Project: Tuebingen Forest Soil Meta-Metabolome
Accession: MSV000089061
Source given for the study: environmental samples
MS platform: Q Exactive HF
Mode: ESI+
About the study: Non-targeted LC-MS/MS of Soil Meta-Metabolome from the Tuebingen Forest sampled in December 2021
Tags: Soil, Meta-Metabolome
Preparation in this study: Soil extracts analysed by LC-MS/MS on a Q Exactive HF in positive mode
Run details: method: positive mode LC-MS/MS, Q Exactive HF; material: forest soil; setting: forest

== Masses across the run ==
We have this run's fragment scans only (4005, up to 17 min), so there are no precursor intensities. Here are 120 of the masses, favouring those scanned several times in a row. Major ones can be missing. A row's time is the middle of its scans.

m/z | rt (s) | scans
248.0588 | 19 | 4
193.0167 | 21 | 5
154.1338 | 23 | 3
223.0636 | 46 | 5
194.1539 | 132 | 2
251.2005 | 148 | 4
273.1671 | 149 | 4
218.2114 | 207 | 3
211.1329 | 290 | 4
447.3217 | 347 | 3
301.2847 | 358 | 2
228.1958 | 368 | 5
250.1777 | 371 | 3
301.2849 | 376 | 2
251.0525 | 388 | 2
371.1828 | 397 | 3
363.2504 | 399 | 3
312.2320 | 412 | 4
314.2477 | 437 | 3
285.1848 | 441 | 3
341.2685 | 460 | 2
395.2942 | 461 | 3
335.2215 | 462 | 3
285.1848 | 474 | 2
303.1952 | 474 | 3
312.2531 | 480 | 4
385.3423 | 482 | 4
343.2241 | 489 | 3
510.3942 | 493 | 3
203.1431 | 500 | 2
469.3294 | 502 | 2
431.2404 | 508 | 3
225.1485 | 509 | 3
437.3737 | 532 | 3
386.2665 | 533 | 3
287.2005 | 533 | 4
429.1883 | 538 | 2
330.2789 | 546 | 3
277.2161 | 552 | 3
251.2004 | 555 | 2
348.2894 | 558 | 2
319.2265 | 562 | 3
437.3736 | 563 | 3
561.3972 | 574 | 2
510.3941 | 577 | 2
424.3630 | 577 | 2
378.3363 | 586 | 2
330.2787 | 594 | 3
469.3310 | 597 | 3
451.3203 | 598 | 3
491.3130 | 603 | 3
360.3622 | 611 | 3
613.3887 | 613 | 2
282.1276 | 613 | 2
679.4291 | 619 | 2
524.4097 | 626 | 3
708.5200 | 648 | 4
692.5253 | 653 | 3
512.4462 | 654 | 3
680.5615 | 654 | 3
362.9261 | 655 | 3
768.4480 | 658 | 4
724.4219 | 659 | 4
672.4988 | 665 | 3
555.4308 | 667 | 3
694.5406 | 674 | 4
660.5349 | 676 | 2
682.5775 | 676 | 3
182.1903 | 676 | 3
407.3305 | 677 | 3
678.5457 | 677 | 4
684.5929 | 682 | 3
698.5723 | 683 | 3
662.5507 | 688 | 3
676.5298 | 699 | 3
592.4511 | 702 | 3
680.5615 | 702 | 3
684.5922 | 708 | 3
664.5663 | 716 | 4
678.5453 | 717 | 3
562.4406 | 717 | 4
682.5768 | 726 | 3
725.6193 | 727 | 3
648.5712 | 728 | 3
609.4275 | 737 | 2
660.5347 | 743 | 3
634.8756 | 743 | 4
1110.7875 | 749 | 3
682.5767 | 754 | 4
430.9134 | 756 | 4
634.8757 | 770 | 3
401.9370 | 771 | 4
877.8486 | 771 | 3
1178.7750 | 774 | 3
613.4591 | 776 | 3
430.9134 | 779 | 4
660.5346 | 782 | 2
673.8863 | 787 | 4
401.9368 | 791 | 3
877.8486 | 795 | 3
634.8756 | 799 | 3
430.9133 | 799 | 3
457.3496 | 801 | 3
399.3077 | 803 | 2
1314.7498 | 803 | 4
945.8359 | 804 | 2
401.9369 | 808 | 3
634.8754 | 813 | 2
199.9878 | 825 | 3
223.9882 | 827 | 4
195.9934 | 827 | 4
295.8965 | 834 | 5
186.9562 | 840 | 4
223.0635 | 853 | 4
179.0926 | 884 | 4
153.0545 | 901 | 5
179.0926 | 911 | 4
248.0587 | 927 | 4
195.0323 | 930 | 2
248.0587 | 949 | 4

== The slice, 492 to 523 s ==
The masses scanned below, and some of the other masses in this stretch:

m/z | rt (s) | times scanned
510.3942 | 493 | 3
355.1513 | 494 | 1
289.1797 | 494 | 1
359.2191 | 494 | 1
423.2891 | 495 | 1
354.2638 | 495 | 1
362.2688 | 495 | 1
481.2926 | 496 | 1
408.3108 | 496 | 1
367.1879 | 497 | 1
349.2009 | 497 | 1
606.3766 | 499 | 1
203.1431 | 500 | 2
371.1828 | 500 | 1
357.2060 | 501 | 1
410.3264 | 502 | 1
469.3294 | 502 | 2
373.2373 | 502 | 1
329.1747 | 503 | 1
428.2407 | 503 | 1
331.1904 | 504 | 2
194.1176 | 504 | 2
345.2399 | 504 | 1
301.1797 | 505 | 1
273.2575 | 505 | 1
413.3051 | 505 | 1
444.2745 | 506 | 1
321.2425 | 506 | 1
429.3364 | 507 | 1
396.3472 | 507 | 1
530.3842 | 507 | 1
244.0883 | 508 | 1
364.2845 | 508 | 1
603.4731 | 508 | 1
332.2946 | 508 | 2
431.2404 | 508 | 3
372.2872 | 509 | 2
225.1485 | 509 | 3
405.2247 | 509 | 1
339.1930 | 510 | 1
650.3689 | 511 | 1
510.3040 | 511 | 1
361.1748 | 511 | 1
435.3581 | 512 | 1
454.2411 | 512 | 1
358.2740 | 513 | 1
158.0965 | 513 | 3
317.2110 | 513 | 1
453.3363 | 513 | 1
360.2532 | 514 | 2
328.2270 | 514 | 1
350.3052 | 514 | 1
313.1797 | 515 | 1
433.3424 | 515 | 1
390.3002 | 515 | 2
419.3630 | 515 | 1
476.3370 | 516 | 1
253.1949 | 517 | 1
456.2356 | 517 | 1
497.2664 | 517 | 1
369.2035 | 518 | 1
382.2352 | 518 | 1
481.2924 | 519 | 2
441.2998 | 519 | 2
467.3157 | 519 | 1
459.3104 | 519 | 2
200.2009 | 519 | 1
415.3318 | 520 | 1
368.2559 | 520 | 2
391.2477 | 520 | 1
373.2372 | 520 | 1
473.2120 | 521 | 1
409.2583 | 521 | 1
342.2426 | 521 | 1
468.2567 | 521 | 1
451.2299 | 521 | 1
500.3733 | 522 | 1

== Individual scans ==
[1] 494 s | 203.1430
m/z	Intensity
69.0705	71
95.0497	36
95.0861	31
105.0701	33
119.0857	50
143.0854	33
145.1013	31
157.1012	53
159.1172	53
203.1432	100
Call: The ion is C14H19O+.
Fragment ions:
69.0705 C5H9+ (C9H10O lost)
95.0497 C6H7O+ (C8H12 lost)
95.0861 C7H11+ (C7H8O lost)
105.0701 C8H9+ (C6H10O lost)
119.0857 C9H11+ (C5H8O lost)
143.0854 C11H11+ (C3H8O lost)
145.1013 C11H13+ (C3H6O lost)
157.1012 C12H13+ (C2H6O lost)
159.1172 C12H15+ (C2H4O lost)
203.1432 C14H19O+ precursor

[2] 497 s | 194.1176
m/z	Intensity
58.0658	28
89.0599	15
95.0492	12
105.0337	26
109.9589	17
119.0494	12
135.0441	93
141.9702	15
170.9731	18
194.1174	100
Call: Ion C11H16NO2+, likely [M+H]+ of C11H15NO2; structure open.
Fragment ions:
58.0658 C3H8N+ (C8H8O2 lost)
95.0492 C6H7O+ (C5H9NO lost)
105.0337 C7H5O+ (C4H11NO lost)
119.0494 C8H7O+ (C3H9NO lost)
135.0441 C8H7O2+ (C3H9N lost)
194.1174 C11H16NO2+ precursor
Structure candidates for C11H15NO2 [M+H]+, most likely first:
1,3-Benzodioxolylbutanamine, CCC(N)Cc1ccc2c(c1)OCO2 0.10
other 0.90

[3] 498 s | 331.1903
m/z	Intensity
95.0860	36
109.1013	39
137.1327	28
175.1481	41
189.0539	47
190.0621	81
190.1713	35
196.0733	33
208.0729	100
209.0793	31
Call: The ion is C20H27O4+.
Fragment ions:
95.0860 C7H11+
109.1013 C8H13+
137.1327 C10H17+ (C10H10O4 lost)
175.1481 C13H19+ (C7H8O4 lost)
189.0539 C11H9O3+ (C9H18O lost)
190.0621 C11H10O3+•
190.1713 C14H22+•
196.0733 C10H12O4+•
208.0729 C11H12O4+•
Structure candidates for C20H26O4 [M+H]+, most likely first:
17-hydroxyjolkinolide A, CC1(C)CCCC2(C)C1CCC13OC1C1=C(CO)C(=O)OC1=CC23 0.21
CC(C=CC1=C(C)CCCC1(C)C)=CC=CC(=CC(=O)O)C(=O)O (in silico) 0.04
other 0.75

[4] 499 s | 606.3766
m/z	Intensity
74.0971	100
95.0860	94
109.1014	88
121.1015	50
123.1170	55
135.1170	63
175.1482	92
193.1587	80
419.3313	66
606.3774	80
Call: Small ions: 123.1170 C9H15+, 109.1014 C8H13+, 95.0860 C7H11+. Formula: undetermined. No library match.

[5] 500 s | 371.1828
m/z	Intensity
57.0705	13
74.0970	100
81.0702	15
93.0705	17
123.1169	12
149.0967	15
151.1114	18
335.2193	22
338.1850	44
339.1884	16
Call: Tentative composition C20H28NaO5+.

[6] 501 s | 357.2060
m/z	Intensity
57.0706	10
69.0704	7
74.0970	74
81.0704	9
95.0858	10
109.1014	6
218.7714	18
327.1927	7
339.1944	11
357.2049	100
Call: Tentative composition C22H29O4+.

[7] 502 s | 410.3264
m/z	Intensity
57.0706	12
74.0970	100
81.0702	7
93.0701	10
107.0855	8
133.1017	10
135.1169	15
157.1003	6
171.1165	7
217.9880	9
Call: The ion is C24H44NO4+.
Fragment ions:
57.0706 C4H9+
81.0702 C6H9+
93.0701 C7H9+
107.0855 C8H11+
171.1165 C13H15+

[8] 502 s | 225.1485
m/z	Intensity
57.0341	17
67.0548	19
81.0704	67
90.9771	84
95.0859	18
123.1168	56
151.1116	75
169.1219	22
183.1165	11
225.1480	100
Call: The ion is C13H21O3+.
Fragment ions:
57.0341 C3H5O+ (C10H16O2 lost)
67.0548 C5H7+ (C8H14O3 lost)
81.0704 C6H9+ (C7H12O3 lost)
95.0859 C7H11+ (C6H10O3 lost)
123.1168 C9H15+ (C4H6O3 lost)
151.1116 C10H15O+ (C3H6O2 lost)
169.1219 C10H17O2+ (C3H4O lost)
225.1480 C13H21O3+ precursor

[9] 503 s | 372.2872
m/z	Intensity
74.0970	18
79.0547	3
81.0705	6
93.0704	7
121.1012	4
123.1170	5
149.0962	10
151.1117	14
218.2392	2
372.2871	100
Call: Tentative composition C22H39NNaO2+. This ion alone may not settle the call.
Fragment ions:
74.0970 C4H12N+
79.0547 C6H7+
81.0705 C6H9+
93.0704 C7H9+
123.1170 C9H15+
149.0962 C10H13O+
151.1117 C10H15O+
372.2871 C22H39NNaO2+ precursor

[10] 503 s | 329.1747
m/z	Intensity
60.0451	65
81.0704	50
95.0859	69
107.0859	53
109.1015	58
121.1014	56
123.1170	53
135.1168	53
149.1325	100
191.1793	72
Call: The ion is C20H25O4+.
Fragment ions:
81.0704 C6H9+
95.0859 C7H11+
107.0859 C8H11+
109.1015 C8H13+
123.1170 C9H15+
149.1325 C11H17+ (C9H8O4 lost)

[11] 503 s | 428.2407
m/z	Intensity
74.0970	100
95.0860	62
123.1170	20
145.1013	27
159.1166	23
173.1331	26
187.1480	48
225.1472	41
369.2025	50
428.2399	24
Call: Tentative composition C23H35NNaO5+. This ion alone may not settle the call.
Fragment ions:
74.0970 C4H12N+
95.0860 C7H11+
123.1170 C9H15+
145.1013 C11H13+
159.1166 C12H15+
173.1331 C13H17+
187.1480 C14H19+
225.1472 C11H22NaO3+
428.2399 C23H35NNaO5+ precursor

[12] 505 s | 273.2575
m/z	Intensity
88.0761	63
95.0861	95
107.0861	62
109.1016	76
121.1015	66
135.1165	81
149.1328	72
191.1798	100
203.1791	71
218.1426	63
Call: Small ions: 149.1328 C11H17+, 109.1016 C8H13+, 107.0861 C8H11+, 95.0861 C7H11+. Formula: undetermined. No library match.

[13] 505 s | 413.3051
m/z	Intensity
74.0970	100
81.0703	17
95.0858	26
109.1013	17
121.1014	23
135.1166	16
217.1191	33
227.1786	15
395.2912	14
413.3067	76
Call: Tentative composition C27H41O3+. The call may need more than this one scan.
Fragment ions:
81.0703 C6H9+
95.0858 C7H11+
109.1013 C8H13+
413.3067 C27H41O3+ precursor

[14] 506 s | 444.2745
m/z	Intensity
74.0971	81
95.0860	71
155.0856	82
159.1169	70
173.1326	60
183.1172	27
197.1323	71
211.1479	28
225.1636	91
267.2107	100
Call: The ion is C26H38NO5+.
Fragment ions:
74.0971 C4H12N+
95.0860 C7H11+
155.0856 C12H11+
159.1169 C12H15+
173.1326 C13H17+
183.1172 C14H15+
197.1323 C15H17+
211.1479 C16H19+
225.1636 C17H21+
267.2107 C20H27+ (C6H11NO5 lost)

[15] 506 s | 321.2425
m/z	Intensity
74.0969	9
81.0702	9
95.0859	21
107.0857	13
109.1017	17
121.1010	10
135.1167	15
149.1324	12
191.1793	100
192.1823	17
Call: Ion C20H33O3+, likely [M+H]+ of C20H32O3; structure open.
Fragment ions:
81.0702 C6H9+
95.0859 C7H11+
107.0857 C8H11+
109.1017 C8H13+
149.1324 C11H17+ (C9H16O3 lost)
191.1793 C14H23+ (C6H10O3 lost)

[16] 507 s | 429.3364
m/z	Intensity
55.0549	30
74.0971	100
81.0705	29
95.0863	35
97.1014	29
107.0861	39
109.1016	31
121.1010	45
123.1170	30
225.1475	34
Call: The ion is C28H45O3+.
Fragment ions:
55.0549 C4H7+
81.0705 C6H9+
95.0863 C7H11+
97.1014 C7H13+
107.0861 C8H11+
109.1016 C8H13+
123.1170 C9H15+

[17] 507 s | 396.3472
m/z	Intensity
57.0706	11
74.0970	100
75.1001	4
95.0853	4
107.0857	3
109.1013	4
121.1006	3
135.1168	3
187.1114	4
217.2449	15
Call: The ion is C24H46NO3+.
Fragment ions:
57.0706 C4H9+
95.0853 C7H11+

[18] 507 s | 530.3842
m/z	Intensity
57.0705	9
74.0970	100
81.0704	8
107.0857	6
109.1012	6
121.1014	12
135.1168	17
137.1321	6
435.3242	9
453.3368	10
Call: The ion is C32H52NO5+.
Fragment ions:
57.0705 C4H9+
81.0704 C6H9+
107.0857 C8H11+
109.1012 C8H13+
137.1321 C10H17+
453.3368 C30H45O3+ (C2H7NO2 lost)

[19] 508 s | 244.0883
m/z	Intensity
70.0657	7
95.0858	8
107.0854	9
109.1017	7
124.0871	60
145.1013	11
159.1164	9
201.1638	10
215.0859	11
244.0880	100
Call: Small ions: 124.0871 C6H10N3+. Formula: undetermined. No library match.

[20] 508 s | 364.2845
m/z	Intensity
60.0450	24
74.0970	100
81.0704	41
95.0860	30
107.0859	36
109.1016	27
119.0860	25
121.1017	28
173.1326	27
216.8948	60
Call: The ion is C22H38NO3+.
Fragment ions:
60.0450 C2H6NO+
74.0970 C4H12N+
81.0704 C6H9+
95.0860 C7H11+
107.0859 C8H11+
109.1016 C8H13+
119.0860 C9H11+
173.1326 C13H17+ (C9H21NO3 lost)

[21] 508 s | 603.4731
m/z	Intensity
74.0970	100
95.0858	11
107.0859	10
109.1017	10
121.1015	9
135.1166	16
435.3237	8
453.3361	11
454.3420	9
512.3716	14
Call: Small ions: 109.1017 C8H13+, 107.0859 C8H11+, 95.0858 C7H11+. Formula: undetermined. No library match.

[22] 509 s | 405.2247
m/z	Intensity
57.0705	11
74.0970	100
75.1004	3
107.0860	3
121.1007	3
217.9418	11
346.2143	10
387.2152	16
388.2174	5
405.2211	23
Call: The ion is C21H34NaO6+. This scan alone may not settle the call. Much of the strong signal is not assigned to this ion.

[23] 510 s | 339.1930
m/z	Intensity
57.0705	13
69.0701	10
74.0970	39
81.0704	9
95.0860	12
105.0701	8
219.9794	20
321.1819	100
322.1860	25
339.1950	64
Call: Ion C20H28NaO3+, likely [M+Na]+ of C20H28O3; structure open.
Fragment ions:
57.0705 C4H9+
69.0701 C5H9+
81.0704 C6H9+
95.0860 C7H11+
105.0701 C8H9+
321.1819 C20H26NaO2+ (H2O lost)
339.1950 C20H28NaO3+ precursor
Structure candidates for C20H28O3 [M+Na]+, most likely first:
CC(C)(O)c1ccc2c(c1)CCC1C(C)(C(=O)O)CCCC21C 0.18
CC1CCC2CC3=C(C(=O)O)C(C=O)CC31C2(C)C1CCCC1 0.06
CC(C)c1ccc2c(c1)C(O)CC1C(C)(C(=O)O)CCCC21C 0.04
other 0.72

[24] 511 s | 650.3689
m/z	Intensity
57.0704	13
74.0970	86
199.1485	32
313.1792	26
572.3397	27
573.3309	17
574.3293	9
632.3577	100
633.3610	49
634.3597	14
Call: Formula: undetermined. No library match.

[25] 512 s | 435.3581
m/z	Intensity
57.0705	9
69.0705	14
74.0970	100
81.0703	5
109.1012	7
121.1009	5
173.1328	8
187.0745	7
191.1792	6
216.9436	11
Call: Tentative composition C26H47N2O3+. This ion alone may not settle the call.
Fragment ions:
57.0705 C4H9+
69.0705 C5H9+
74.0970 C4H12N+
81.0703 C6H9+
109.1012 C8H13+
173.1328 C13H17+
191.1792 C14H23+

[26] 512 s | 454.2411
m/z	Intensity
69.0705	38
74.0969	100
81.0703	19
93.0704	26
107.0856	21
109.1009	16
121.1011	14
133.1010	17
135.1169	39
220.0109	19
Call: Small ions: 109.1009 C8H13+, 107.0856 C8H11+, 93.0704 C7H9+, 81.0703 C6H9+, 74.0969 C4H12N+. Formula: undetermined. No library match.

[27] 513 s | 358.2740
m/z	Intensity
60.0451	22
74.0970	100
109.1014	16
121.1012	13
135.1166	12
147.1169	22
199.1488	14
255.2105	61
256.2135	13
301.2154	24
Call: The ion is C23H36NO2+.
Fragment ions:
60.0451 C2H6NO+
74.0970 C4H12N+
109.1014 C8H13+
147.1169 C11H15+
199.1488 C15H19+ (C8H17NO2 lost)
255.2105 C19H27+ (C4H9NO2 lost)

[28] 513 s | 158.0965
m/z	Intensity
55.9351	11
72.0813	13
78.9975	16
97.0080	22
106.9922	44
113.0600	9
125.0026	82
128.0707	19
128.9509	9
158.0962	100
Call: Formula: undetermined. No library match.

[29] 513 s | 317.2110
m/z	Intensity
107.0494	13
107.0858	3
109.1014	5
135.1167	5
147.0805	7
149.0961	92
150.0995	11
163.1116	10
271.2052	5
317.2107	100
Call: Elutes with scan 23, and the two masses fit one molecule, C20H28O3, as [M+Na]+ there and [M+H]+ here. The ion is then C20H29O3+.
Fragment ions:
107.0494 C7H7O+
109.1014 C8H13+
147.0805 C10H11O+ (C10H18O2 lost)
149.0961 C10H13O+ (C10H16O2 lost)
163.1116 C11H15O+ (C9H14O2 lost)
271.2052 C19H27O+ (CH2O2 lost)
317.2107 C20H29O3+ precursor
Structure candidates for C20H28O3 [M+H]+, most likely first:
CC(C)C1C=CC2=C(CCC3C(C)(C(=O)O)CCCC23C)C1=O 0.31
C=CC1(C)CC2CCC3C(C)(C(=O)O)CCCC3(C)C2=CC1=O 0.13
CC(C)C1=CC2=CCC3C(C)(C(=O)O)CCCC3(C)C2CC1=O 0.11
C=C1C(=O)C23CCC1CC2C1(C)CCCC(C)(C(=O)O)C1CC3 0.07
CC1=CC23CCC4C(C)(C(=O)O)CCCC4(C)C2CC1C(=O)C3 0.04
other 0.34

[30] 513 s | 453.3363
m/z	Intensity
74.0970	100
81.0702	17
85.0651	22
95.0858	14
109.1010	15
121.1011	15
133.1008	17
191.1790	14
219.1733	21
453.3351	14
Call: The ion is C30H45O3+.
Fragment ions:
81.0702 C6H9+
85.0651 C5H9O+
95.0858 C7H11+
109.1010 C8H13+
191.1790 C14H23+
453.3351 C30H45O3+ precursor

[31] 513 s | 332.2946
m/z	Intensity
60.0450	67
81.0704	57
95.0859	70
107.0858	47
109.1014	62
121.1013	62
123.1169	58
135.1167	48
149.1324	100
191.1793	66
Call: The ion is C22H38NO+.
Fragment ions:
60.0450 C2H6NO+
81.0704 C6H9+
95.0859 C7H11+
107.0858 C8H11+
109.1014 C8H13+
123.1169 C9H15+
149.1324 C11H17+ (C11H21NO lost)
191.1793 C14H23+ (C8H15NO lost)

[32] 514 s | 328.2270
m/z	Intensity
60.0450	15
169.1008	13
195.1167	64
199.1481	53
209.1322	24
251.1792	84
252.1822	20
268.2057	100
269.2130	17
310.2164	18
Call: The ion is C21H30NO2+.
Fragment ions:
60.0450 C2H6NO+
169.1008 C13H13+ (C8H17NO2 lost)
195.1167 C15H15+ (C6H15NO2 lost)
199.1481 C15H19+ (C6H11NO2 lost)
209.1322 C16H17+ (C5H13NO2 lost)
251.1792 C19H23+ (C2H7NO2 lost)
268.2057 C19H26N+ (C2H4O2 lost)
310.2164 C21H28NO+ (H2O lost)

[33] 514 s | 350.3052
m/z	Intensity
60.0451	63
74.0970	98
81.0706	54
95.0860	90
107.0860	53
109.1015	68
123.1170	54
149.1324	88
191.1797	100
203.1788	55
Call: The ion is C22H40NO2+. Class: Prenol lipids.
Fragment ions:
81.0706 C6H9+
95.0860 C7H11+
107.0860 C8H11+
109.1015 C8H13+
123.1170 C9H15+
149.1324 C11H17+
191.1797 C14H23+ (C8H17NO2 lost)
203.1788 C15H23+ (C7H17NO2 lost)

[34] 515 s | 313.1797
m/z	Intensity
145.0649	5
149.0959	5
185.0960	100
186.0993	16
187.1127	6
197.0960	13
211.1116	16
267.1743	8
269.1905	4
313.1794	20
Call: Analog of 1,4a-dimethyl-9-oxo-7-propan-2-yl-3,4,10,10a-tetrahydro-2H-phenanthrene-1-carboxylic acid (CC(C)c1ccc2c(c1)C(=O)CC1C(C)(C(=O)O)CCCC21C); mass difference -2.0157, -H2. That gives C20H24O3 ([M+H]+). Likely change: two fewer hydrogens (one more ring or double bond). The formula is firmer than the structure.
Fragment ions:
145.0649 C10H9O+ (C10H16O2 lost)
185.0960 C13H13O+ (C7H12O2 lost)
187.1127 C13H15O+ (C7H10O2 lost)
197.0960 C14H13O+ (C6H12O2 lost)
211.1116 C15H15O+ (C5H10O2 lost)
267.1743 C19H23O+ (CH2O2 lost)
269.1905 C19H25O+ (CO2 lost)
313.1794 C20H25O3+ precursor

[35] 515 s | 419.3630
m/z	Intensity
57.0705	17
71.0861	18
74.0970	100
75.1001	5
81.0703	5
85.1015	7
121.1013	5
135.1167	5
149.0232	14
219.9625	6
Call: Small ions: 149.0232 C8H5O3+, 85.1015 C6H13+, 81.0703 C6H9+, 71.0861 C5H11+. Formula: undetermined. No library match.

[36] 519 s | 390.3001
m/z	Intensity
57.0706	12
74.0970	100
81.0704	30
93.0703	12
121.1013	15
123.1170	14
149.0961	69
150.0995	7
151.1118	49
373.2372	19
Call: The ion is C24H40NO3+.
Fragment ions:
57.0706 C4H9+
74.0970 C4H12N+
81.0704 C6H9+
93.0703 C7H9+
123.1170 C9H15+
149.0961 C10H13O+
151.1118 C10H15O+

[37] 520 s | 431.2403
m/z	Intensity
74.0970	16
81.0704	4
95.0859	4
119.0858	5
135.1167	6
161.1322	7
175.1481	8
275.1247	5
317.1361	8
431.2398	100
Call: Small ions: 161.1322 C12H17+, 119.0858 C9H11+, 95.0859 C7H11+, 81.0704 C6H9+. Formula: undetermined. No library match.

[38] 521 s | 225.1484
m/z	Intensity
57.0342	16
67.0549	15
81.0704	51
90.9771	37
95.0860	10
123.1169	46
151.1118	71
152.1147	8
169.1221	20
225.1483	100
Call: The ion is C13H21O3+.
Fragment ions:
57.0342 C3H5O+ (C10H16O2 lost)
67.0549 C5H7+ (C8H14O3 lost)
81.0704 C6H9+ (C7H12O3 lost)
95.0860 C7H11+ (C6H10O3 lost)
123.1169 C9H15+ (C4H6O3 lost)
151.1118 C10H15O+ (C3H6O2 lost)
169.1221 C10H17O2+ (C3H4O lost)
225.1483 C13H21O3+ precursor

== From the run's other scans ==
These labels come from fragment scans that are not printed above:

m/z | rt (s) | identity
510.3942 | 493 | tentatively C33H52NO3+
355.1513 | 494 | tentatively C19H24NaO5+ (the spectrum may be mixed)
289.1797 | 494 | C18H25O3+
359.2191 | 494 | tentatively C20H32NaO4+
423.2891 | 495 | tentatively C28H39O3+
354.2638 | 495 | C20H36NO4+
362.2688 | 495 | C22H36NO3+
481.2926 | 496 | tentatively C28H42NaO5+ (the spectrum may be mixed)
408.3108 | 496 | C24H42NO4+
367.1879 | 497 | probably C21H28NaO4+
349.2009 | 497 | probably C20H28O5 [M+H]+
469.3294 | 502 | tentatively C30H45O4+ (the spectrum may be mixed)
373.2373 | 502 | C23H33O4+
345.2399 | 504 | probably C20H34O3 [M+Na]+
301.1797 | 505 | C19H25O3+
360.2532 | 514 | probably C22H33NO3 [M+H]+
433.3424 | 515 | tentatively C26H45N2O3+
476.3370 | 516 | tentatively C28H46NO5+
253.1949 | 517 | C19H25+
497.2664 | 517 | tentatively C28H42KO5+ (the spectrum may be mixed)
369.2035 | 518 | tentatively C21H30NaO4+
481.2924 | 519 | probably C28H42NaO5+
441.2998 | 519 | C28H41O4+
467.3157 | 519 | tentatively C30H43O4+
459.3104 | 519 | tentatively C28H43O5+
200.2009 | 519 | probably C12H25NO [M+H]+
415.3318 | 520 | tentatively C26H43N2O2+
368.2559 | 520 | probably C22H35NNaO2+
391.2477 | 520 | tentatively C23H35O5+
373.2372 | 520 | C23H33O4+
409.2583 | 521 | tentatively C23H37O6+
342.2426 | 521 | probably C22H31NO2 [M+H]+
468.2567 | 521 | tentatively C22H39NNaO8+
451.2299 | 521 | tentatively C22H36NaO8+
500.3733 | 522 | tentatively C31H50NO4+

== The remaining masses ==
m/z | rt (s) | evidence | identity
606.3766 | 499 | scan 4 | unassigned
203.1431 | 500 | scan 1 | C14H19O+
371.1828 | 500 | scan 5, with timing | probably [M+Na]+ of the molecule that gives 349.2009 (C20H28O5)
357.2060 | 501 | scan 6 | tentatively C22H29O4+
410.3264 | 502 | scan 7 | C24H44NO4+
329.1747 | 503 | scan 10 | C20H25O4+
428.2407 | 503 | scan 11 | tentatively C23H35NNaO5+
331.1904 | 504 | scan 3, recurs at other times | C20H27O4+ (perhaps background, or a peak's tail)
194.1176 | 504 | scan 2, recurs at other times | probably C11H15NO2 [M+H]+ (perhaps background, or a peak's tail)
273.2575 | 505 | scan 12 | unassigned
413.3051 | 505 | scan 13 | tentatively C27H41O3+
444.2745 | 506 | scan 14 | C26H38NO5+
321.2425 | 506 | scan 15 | probably C20H32O3 [M+H]+
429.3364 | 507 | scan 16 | C28H45O3+
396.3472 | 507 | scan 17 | C24H46NO3+
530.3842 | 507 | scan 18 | C32H52NO5+
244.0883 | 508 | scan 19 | unassigned
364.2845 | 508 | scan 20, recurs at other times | C22H38NO3+ (perhaps background, or a peak's tail)
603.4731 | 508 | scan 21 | unassigned
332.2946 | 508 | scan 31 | C22H38NO+
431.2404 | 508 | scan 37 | unassigned
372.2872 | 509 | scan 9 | tentatively C22H39NNaO2+
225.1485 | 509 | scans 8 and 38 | C13H21O3+
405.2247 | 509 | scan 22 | probably C21H34NaO6+ (the spectrum may be mixed)
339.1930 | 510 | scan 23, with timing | probably [M+Na]+ of the molecule that gives 317.2110 (C20H28O3)
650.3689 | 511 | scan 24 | unassigned
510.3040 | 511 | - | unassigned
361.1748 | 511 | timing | probably [M+2Na-H]+ of the molecule that gives 317.2110 (C20H28O3)
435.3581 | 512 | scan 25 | tentatively C26H47N2O3+
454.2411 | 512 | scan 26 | unassigned
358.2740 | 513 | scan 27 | C23H36NO2+
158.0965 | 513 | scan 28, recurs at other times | unassigned (perhaps background, or a peak's tail)
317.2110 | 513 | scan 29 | probably C20H28O3 [M+H]+
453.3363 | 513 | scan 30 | C30H45O3+
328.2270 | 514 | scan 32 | C21H30NO2+
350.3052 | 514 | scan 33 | C22H40NO2+
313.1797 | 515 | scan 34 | probably C20H24O3 [M+H]+
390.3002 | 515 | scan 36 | C24H40NO3+
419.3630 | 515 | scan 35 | unassigned
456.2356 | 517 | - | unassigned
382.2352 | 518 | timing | probably [M+Na]+ of the molecule that gives 360.2532 (C22H33NO3)
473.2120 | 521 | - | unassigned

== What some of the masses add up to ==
- At 497 s, 2 masses probably come from one molecule, C20H28O5: 349.2009 [M+H]+ and 371.1828 [M+Na]+.
- At 513 s, 3 masses probably come from one molecule, C20H28O3: 317.2110 [M+H]+, 339.1930 [M+Na]+ and 361.1748 [M+2Na-H]+.
- At 514 s, 2 masses probably come from one molecule, C22H33NO3: 360.2532 [M+H]+ and 382.2352 [M+Na]+.